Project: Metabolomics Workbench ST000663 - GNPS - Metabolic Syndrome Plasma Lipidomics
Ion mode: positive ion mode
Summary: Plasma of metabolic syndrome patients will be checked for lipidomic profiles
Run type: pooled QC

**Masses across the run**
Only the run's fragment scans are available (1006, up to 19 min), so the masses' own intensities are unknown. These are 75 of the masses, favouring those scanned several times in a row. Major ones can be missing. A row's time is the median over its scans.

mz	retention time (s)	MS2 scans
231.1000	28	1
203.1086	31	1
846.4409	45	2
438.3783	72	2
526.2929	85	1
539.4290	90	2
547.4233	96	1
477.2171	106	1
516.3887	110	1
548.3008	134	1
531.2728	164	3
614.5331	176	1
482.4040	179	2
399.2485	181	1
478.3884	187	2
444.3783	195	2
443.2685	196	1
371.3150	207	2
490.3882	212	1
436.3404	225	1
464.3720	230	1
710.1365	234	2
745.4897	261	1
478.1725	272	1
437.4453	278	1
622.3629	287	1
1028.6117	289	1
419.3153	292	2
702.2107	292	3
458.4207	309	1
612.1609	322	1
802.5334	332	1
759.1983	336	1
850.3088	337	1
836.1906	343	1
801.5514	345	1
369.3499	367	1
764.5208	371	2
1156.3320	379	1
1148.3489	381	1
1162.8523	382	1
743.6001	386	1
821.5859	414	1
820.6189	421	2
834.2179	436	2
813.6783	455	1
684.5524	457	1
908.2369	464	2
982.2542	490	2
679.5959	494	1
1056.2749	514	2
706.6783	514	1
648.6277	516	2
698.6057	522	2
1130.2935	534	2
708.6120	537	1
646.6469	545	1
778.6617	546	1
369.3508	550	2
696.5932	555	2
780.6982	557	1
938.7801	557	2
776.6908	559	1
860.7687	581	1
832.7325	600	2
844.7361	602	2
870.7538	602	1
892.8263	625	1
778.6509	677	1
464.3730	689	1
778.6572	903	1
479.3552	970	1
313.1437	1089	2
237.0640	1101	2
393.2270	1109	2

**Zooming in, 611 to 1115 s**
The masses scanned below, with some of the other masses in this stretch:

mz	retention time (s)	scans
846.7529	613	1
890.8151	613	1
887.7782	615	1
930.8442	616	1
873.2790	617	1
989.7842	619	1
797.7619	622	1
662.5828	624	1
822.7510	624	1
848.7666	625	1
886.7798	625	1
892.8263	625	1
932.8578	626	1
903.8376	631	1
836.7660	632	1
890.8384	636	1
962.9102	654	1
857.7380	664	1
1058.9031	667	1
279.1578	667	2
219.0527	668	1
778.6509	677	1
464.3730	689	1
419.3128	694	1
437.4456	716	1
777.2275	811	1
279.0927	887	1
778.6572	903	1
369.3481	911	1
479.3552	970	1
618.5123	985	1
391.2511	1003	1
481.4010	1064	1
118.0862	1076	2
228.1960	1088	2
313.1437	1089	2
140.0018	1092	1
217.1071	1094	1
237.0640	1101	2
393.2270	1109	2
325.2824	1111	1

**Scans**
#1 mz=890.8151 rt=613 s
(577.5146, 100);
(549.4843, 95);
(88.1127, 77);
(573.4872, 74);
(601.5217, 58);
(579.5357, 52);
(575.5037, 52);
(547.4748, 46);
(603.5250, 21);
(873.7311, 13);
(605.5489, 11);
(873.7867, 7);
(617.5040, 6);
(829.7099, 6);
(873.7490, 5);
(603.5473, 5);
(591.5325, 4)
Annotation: The ion is C56H108NO6+. A better scan would help confirm this. Confidence 0.95.
Fragment ions:
- 873.7867 C56H105O6+ (loss of NH3)
- 605.5489 C39H73O4+
- 603.5250 C38H69NO4+•
- 579.5357 C37H71O4+
- 575.5037 C37H67O4+
- 549.4843 C35H65O4+
- 547.4748 C35H63O4+

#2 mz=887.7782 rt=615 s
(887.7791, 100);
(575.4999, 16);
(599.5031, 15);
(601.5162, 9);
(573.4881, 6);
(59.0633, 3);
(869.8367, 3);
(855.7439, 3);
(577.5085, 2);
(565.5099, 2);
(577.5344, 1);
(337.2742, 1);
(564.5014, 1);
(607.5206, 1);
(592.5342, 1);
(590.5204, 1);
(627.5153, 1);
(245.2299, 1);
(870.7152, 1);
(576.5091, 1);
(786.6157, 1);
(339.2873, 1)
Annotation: Best ion formula, uncertain: C55H103N2O6+. This ion alone may not settle the call. Confidence 0.85.
Fragment ions:
- 887.7791 C55H103N2O6+ precursor
- 599.5031 C39H67O4+
- 577.5085 C36H67NO4+•
- 573.4881 C37H65O4+
- 564.5014 C35H66NO4+
- 339.2873 C21H39O3+
- 337.2742 C21H37O3+

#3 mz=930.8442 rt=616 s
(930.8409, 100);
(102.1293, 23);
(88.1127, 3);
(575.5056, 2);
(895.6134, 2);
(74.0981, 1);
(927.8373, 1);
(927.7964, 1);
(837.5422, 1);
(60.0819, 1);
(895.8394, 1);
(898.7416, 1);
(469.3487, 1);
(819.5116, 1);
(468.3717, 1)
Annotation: Best ion formula, uncertain: C59H112NO6+. A better scan would help confirm this.

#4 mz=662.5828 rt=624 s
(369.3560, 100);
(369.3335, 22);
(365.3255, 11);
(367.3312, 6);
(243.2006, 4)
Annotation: Best ion formula, uncertain: C45H76NO2+. Some main peaks are unassigned, so the spectrum may be mixed.

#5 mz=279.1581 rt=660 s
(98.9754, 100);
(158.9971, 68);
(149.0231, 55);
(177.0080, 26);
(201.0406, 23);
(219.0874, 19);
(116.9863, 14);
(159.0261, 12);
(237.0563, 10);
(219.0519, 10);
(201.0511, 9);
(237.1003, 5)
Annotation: Likely calcium adduct ion: CaC10H27N2O4+. Confidence 0.73.

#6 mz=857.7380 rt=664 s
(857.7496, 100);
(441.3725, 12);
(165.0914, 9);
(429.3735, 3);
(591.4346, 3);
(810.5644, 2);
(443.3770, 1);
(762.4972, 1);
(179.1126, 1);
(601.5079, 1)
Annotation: Best ion formula, uncertain: C58H97O4+. Confidence 0.73.
Fragment ions:
- 441.3725 C30H49O2+
- 429.3735 C29H49O2+
- 165.0914 C10H13O2+

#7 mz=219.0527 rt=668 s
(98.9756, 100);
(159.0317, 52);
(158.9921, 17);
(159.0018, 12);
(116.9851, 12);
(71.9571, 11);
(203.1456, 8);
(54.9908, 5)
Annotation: Reads as metal adduct ion. Confidence 0.60.

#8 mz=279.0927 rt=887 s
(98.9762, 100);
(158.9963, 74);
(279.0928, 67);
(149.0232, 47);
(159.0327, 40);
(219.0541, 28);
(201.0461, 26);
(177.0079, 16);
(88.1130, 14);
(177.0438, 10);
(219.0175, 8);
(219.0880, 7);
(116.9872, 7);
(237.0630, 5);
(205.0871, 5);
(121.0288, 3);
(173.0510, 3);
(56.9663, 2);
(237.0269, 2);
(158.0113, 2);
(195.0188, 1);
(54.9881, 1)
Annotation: The ion is C18H16OP+. Some main peaks are unassigned, so the spectrum may be mixed.

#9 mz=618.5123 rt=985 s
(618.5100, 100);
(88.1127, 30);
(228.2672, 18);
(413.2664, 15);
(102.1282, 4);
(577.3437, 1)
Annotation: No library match. No confident formula. Low-mass fragments fit 102.1282 C6H16N+, 88.1127 C5H14N+.

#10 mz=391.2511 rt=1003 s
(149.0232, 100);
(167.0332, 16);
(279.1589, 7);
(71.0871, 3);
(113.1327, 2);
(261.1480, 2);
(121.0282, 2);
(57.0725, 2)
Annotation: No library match. Formula candidates: C20H39O5S+ 0.11.

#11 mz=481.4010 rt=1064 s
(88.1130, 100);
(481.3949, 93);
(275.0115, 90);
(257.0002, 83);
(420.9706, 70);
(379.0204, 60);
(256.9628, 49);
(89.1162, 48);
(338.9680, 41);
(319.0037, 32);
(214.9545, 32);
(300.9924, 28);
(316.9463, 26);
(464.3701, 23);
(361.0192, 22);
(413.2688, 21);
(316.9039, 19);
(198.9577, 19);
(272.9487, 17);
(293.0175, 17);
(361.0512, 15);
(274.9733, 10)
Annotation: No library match. No confident formula. Low-mass fragments fit 88.1130 C5H14N+.

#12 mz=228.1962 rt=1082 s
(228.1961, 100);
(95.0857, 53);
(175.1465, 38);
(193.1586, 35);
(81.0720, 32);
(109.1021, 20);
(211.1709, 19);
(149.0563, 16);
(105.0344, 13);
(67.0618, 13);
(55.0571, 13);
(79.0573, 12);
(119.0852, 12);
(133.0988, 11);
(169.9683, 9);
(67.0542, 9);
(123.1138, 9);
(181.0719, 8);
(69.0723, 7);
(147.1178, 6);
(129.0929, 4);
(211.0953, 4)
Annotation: The ion is C13H26NO2+. A better scan would help confirm this.

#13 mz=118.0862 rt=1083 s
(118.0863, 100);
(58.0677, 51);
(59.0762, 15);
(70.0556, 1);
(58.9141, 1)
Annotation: The ion is C5H12NO2+.

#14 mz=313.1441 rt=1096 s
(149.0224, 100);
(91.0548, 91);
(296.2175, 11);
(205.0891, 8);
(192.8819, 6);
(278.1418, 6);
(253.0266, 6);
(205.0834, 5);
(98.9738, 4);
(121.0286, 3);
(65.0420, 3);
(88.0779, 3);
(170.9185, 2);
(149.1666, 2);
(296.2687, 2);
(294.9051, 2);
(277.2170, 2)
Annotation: [M+H]+ of C19H20O4; probably Benzyl butyl phthalate, CCCCOC(=O)c1ccccc1C(=O)OCc1ccccc1 or a near isomer. A better scan would help confirm this. Confidence 0.74.
Fragment ions:
- 149.0224 C8H5O3+
- 91.0548 C7H7+
Ranked candidates for C19H20O4 [M+H]+:
- Benzyl butyl phthalate, CCCCOC(=O)c1ccccc1C(=O)OCc1ccccc1: 47%
- Neopentyl glycol dibenzoate, CC(C)(COC(=O)c1ccccc1)COC(=O)c1ccccc1: 20%
- other: 33%

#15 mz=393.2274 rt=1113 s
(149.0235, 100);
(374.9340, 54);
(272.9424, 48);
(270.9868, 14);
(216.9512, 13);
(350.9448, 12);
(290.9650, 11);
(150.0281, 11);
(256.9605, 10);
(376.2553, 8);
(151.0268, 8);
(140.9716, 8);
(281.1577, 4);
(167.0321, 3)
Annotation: Likely formula C22H32O6 ([M+H]+, ion C22H33O6+).

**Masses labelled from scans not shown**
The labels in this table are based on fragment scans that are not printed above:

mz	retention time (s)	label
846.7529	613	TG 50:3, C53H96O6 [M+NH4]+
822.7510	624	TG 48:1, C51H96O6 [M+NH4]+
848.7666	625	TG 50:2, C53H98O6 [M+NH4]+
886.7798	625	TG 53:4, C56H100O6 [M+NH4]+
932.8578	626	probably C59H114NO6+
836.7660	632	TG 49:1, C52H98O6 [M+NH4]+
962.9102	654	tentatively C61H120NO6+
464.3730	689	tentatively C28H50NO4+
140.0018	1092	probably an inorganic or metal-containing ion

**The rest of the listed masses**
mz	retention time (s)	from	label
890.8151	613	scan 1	probably C56H108NO6+
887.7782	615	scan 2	tentatively C55H103N2O6+
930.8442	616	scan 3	tentatively C59H112NO6+
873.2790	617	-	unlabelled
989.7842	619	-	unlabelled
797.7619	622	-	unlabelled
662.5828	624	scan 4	tentatively C45H76NO2+ (the spectrum may be mixed)
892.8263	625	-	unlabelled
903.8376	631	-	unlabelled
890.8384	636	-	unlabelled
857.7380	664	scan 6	tentatively C58H97O4+
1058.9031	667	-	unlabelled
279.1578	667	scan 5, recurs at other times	probably a calcium adduct ion (perhaps background, or a peak's tail)
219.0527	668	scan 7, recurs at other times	probably a metal adduct ion (perhaps background, or a peak's tail)
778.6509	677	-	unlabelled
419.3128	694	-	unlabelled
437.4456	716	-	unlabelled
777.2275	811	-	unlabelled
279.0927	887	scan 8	probably C18H16OP+ (the spectrum may be mixed)
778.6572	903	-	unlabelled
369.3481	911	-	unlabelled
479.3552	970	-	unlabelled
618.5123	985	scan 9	unlabelled
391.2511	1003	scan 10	unlabelled
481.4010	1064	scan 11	unlabelled
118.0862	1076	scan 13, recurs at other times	probably C5H12NO2+ (perhaps background, or a peak's tail)
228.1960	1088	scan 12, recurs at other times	probably C13H26NO2+ (perhaps background, or a peak's tail)
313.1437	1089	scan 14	likely Benzyl butyl phthalate or an isomer, C19H20O4 [M+H]+, usually a lab contaminant
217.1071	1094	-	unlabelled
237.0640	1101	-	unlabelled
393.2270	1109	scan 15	probably C22H32O6 [M+H]+
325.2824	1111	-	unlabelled